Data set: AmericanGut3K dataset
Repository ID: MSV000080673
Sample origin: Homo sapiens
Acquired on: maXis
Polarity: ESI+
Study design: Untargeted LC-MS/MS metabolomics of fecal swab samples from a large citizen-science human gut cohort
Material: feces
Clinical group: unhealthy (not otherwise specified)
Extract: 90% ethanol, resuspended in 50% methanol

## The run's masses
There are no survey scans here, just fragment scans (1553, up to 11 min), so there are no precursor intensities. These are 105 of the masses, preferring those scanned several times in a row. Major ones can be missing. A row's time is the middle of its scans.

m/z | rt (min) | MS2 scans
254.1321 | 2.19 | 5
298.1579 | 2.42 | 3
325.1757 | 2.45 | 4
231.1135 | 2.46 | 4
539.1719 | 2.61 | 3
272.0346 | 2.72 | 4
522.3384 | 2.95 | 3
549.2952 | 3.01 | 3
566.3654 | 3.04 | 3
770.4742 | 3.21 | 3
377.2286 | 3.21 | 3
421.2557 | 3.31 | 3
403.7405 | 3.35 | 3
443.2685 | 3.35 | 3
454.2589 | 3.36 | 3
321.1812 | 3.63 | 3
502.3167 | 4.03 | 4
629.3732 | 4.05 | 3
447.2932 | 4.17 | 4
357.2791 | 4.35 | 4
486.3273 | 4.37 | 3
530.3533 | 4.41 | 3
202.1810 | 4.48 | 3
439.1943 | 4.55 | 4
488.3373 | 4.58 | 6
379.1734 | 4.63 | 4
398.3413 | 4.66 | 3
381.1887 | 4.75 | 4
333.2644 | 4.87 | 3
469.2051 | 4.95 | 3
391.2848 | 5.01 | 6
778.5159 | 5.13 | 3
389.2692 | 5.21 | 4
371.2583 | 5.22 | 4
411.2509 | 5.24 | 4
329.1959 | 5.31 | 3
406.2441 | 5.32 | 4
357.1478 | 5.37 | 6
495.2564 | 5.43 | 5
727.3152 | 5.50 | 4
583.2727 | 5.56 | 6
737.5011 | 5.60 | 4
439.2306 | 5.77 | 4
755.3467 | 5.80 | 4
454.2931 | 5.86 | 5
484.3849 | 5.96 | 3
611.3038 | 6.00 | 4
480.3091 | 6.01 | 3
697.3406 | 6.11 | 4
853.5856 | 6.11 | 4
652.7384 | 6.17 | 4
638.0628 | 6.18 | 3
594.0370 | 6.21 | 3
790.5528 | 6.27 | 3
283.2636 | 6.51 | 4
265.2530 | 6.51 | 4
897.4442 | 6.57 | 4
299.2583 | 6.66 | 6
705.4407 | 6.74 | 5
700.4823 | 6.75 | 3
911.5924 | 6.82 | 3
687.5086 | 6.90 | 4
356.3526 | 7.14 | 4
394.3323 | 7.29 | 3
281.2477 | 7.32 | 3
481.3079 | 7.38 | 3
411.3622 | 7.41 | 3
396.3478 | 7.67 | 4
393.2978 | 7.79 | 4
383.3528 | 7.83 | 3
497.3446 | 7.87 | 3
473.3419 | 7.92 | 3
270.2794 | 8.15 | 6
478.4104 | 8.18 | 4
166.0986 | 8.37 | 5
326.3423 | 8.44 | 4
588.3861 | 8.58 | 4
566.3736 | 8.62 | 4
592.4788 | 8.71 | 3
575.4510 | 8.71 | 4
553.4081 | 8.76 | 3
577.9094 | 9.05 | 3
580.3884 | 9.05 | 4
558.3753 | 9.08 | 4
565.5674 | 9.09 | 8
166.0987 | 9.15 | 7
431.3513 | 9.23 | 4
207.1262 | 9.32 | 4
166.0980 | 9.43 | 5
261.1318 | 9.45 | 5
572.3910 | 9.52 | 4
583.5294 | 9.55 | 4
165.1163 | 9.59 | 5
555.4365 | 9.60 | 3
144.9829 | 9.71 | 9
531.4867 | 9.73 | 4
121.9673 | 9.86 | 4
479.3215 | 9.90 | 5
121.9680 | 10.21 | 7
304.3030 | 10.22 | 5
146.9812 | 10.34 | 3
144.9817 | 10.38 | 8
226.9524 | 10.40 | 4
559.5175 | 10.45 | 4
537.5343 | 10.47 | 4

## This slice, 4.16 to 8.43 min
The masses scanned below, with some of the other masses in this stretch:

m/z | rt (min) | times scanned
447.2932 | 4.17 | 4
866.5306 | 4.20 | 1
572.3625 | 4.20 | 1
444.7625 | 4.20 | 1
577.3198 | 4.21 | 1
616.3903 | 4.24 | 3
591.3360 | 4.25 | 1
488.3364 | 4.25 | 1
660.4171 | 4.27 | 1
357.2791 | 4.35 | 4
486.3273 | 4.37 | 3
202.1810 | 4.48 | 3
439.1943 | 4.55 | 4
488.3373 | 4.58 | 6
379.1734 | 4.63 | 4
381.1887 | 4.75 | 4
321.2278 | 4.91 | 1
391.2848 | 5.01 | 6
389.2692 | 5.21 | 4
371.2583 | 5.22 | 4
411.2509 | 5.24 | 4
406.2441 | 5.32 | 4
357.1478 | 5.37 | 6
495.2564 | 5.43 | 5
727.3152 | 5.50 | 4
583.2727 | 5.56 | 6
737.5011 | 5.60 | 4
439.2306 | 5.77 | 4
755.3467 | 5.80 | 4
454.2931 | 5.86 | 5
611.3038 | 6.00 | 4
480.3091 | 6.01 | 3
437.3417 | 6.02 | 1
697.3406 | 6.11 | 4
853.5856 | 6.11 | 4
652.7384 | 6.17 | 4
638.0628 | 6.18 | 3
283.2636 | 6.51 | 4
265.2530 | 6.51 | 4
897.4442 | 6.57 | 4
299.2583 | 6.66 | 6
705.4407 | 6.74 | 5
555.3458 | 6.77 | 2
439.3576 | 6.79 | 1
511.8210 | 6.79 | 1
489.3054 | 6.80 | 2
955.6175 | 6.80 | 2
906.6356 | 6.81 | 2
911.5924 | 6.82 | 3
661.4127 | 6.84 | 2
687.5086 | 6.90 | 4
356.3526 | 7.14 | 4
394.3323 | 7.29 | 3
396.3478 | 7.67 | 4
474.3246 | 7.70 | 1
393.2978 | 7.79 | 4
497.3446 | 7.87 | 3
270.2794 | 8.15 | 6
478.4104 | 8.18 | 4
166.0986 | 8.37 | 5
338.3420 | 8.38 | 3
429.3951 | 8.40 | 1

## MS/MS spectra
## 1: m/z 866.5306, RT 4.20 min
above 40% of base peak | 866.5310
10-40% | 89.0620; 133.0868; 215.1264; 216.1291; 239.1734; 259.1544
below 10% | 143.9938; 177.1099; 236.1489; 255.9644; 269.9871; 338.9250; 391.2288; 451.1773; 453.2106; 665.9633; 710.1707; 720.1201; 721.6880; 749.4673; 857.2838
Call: Composition C39H80NO19+; not identified further. A better scan would help confirm this.

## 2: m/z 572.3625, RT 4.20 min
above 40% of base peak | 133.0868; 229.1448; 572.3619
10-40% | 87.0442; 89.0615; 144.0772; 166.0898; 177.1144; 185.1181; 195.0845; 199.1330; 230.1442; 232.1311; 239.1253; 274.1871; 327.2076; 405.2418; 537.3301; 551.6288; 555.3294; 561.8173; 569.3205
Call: Tentative composition C26H54NO12+. A better scan would help confirm this.

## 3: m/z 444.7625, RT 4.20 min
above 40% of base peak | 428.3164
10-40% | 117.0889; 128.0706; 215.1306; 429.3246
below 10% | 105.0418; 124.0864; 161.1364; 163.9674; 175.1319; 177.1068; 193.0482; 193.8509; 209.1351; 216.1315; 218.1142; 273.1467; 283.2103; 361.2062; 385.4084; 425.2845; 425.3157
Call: By mass alone: 128.0706 C6H10NO2+, 124.0864 C6H10N3+. No formula scored well. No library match.

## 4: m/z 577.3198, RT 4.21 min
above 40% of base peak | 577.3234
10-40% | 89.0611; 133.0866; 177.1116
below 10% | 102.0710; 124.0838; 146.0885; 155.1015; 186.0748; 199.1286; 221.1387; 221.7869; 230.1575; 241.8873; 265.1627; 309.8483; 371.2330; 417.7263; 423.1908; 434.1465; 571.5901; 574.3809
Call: Tentative composition C28H49O12+. A better scan would help confirm this.

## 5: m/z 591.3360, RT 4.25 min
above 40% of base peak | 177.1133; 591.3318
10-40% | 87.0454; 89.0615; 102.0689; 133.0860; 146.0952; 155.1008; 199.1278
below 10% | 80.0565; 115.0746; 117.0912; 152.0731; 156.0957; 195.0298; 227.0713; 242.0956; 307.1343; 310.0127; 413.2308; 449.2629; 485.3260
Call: Tentative composition C29H51O12+. A better scan would help confirm this.

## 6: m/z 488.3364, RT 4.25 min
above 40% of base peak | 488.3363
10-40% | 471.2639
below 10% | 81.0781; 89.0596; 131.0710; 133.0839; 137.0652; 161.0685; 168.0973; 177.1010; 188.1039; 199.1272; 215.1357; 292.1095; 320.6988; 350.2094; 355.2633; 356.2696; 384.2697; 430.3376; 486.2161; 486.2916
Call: Tentative composition C29H46NO5+. A better scan would help confirm this.

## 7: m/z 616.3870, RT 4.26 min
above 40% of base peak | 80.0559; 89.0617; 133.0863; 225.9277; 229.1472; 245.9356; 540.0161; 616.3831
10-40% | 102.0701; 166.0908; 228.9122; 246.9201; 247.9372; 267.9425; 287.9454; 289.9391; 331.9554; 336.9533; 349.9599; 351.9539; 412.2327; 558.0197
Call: No formula scored well. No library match.

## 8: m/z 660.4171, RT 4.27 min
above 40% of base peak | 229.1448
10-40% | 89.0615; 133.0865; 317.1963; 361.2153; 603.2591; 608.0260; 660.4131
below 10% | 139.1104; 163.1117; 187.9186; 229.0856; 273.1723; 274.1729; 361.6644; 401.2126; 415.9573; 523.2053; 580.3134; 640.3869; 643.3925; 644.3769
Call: Tentative composition C30H62NO14+.
Fragment ions:
163.1117: C11H15O+
229.0856: C14H13O3+
229.1448: C15H19NO+•
317.1963: C16H29O6+
361.2153: C25H29O2+
643.3925: C30H59O14+ loss of NH3
660.4131: C30H62NO14+ precursor

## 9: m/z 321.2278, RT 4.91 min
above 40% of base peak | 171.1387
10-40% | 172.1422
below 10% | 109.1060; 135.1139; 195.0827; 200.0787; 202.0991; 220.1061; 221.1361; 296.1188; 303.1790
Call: [M+H]+ of C16H32O6, probably 2-[2-[2-(2-hydroxyethoxy)ethoxy]ethoxy]ethyl octanoate, CCCCCCCC(=O)OCCOCCOCCOCCO. Class: Fatty Acyls. A better scan would help confirm this.
Fragment ions:
171.1387: C10H19O2+ loss of C6H14O4
Structure candidates for C16H32O6 [M+H]+, most likely first:
2-[2-[2-(2-hydroxyethoxy)ethoxy]ethoxy]ethyl octanoate, CCCCCCCC(=O)OCCOCCOCCOCCO, p=0.73
not listed, p=0.27

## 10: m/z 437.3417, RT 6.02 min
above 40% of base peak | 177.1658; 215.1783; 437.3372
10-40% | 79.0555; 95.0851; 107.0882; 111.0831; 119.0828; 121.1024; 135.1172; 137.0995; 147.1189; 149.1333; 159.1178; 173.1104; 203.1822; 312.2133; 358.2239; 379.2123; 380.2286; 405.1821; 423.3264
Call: Tentative composition C30H45O2+.

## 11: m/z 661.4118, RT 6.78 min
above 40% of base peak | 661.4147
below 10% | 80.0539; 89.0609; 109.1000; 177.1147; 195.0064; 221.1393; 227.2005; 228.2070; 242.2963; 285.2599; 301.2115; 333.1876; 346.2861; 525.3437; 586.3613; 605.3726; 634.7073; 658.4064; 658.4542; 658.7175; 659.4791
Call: Tentative composition C34H61O12+. A better scan would help confirm this.

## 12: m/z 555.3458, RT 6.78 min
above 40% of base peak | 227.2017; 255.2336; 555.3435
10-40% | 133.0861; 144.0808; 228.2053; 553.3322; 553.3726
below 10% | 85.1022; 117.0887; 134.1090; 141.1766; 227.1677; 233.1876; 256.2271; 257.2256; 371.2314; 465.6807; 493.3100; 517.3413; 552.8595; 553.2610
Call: By mass alone: 144.0808 C10H10N+. No formula scored well. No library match.

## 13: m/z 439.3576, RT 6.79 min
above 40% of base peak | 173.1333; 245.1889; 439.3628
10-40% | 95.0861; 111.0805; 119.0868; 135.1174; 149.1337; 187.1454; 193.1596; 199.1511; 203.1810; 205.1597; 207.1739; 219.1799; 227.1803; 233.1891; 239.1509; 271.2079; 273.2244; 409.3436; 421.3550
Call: By mass alone: 135.1174 C10H15+, 111.0805 C7H11O+, 95.0861 C7H11+. No formula scored well. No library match.

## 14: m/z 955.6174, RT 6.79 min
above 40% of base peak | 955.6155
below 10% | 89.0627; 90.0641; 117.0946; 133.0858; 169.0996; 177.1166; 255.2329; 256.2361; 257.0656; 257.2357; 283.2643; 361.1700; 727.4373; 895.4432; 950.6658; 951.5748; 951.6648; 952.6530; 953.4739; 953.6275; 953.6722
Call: Composition C46H92NaO18+; not identified further. This ion alone may not settle the call.

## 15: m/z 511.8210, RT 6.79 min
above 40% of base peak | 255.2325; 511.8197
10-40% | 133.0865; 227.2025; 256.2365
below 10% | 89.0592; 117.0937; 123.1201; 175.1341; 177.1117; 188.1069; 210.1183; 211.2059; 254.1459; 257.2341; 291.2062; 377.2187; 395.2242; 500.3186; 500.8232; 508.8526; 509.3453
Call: By mass alone: 89.0592 C4H9O2+. No formula scored well. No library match.

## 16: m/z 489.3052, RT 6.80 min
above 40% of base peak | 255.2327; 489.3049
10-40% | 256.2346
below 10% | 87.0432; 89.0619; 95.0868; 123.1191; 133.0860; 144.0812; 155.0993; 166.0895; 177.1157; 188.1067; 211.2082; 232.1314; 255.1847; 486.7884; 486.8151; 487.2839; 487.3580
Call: Tentative composition C25H45O9+. The call may need more than this one scan.
Fragment ions:
255.2327: C16H31O2+
489.3049: C25H45O9+ precursor

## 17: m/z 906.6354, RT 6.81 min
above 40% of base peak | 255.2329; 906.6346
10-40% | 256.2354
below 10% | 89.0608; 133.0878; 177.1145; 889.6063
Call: [M+NH4]+ of C44H88O17; probably CCCCCCCCCCCCCC(=O)OCCOCCOCCOCCOCCOCCOCCOCCOCCOCCOCCOCCOCCOCCOCCO or a near isomer. Class: Fatty Acyls.
Fragment ions:
255.2329: C16H31O2+
906.6346: C44H92NO17+ precursor

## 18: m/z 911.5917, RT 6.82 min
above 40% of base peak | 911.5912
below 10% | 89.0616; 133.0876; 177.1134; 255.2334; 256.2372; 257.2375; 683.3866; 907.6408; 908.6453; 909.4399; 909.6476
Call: Elutes with scan 17, and together they fit one molecule, C44H88O17, as [M+NH4]+ there and [M+Na]+ here. Going by this scan only: Tentative composition C62H80NaO4+. This ion alone may not settle the call.

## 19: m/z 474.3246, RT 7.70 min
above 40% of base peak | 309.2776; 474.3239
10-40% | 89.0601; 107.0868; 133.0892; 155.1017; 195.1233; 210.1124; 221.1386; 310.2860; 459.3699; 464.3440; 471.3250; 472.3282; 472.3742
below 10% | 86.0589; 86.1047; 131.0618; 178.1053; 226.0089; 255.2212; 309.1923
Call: By mass alone: 89.0601 C4H9O2+, 86.0589 C4H8NO+. Possible markers: 89.0601 (polyethylene glycol unit). No formula scored well. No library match.

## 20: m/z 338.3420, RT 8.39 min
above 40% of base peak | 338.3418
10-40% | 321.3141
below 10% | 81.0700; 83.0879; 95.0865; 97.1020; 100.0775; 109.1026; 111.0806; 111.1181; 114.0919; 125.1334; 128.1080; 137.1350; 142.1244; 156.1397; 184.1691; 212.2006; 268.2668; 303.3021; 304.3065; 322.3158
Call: Tentatively the lipid FA 22:1 amide (C22H43NO, [M+H]+). A better scan would help confirm this.
Fragment ions:
81.0700: C6H9+
97.1020: C7H13+
111.0806: C7H11O+
114.0919: C6H12NO+
184.1691: C11H22NO+ loss of C11H22
212.2006: C13H26NO+ loss of C9H18
303.3021: C22H39+ loss of H2O + NH3
321.3141: C22H41O+ loss of NH3
338.3418: C22H44NO+ precursor

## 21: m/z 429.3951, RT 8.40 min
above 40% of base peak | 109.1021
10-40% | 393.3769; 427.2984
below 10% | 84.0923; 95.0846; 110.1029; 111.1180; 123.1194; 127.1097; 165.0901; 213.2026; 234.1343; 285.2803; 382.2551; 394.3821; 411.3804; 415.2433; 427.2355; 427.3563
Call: Composition C26H53O4+; not identified further. A better scan would help confirm this.

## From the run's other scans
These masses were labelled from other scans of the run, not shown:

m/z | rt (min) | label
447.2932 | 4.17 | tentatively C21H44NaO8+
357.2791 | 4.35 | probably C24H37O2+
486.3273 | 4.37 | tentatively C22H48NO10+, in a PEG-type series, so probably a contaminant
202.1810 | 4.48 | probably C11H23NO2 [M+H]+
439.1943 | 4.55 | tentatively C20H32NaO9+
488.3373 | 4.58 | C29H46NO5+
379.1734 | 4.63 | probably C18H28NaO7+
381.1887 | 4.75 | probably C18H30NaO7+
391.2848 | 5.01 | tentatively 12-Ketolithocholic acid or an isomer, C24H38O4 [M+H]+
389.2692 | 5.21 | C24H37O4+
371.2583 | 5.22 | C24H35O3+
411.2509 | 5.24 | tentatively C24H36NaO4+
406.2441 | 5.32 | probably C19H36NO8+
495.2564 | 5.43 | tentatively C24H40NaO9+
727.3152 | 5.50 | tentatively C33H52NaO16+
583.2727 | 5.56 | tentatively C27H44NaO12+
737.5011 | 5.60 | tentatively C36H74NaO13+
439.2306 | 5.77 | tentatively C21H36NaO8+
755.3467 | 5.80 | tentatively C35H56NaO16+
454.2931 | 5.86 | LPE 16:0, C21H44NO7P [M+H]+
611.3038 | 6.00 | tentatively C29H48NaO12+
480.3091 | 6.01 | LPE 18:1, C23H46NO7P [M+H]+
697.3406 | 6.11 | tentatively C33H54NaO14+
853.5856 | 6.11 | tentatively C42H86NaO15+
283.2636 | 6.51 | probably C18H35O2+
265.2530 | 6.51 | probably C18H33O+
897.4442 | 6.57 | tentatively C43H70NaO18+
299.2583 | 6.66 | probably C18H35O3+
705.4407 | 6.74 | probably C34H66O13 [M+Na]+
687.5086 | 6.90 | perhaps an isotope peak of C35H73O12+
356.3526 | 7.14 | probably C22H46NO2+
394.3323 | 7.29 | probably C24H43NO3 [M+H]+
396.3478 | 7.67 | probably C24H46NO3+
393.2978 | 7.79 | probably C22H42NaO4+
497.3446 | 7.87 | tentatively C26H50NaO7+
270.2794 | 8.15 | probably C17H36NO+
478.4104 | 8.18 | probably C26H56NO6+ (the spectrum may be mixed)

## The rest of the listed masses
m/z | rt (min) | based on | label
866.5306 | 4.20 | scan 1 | probably C39H80NO19+, in a PEG-type series, so probably a contaminant
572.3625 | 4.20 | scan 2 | tentatively C26H54NO12+
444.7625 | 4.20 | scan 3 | unknown
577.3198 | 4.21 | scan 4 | tentatively C28H49O12+
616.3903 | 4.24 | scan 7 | unknown
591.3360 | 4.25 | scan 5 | tentatively C29H51O12+
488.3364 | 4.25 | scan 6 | tentatively C29H46NO5+
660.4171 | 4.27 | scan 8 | tentatively C30H62NO14+
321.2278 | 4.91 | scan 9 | likely 2-[2-[2-(2-hydroxyethoxy)ethoxy]ethoxy]ethyl octanoate, C16H32O6 [M+H]+, usually a lab contaminant
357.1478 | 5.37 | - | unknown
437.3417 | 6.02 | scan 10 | tentatively C30H45O2+
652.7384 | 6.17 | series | probably a PEG-type polymer or detergent, in a series with steps of C2H4O
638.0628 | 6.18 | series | probably a PEG-type polymer or detergent, in a series with steps of C2H4O
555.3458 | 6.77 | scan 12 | unknown
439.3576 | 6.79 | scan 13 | unknown
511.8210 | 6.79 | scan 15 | unknown
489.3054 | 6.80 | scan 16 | tentatively C25H45O9+
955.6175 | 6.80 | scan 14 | probably C46H92NaO18+
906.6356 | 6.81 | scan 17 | likely CCCCCCCCCCCCCC(=O)OCCOCCOCCOCCOCCOCCOCCOCCOCCOCCOCCOCCOCCOCCOCCO or an isomer, C44H88O17 [M+NH4]+, usually a lab contaminant
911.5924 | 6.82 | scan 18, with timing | tentatively C62H80NaO4+, though it may just be [M+Na]+ of the molecule that gives 906.6356 (C44H88O17), usually a lab contaminant
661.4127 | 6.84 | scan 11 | tentatively C34H61O12+
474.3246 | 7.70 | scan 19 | unknown
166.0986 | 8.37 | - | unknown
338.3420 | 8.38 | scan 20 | tentatively FA 22:1 amide, C22H43NO [M+H]+, usually a lab contaminant
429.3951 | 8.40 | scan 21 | probably C26H53O4+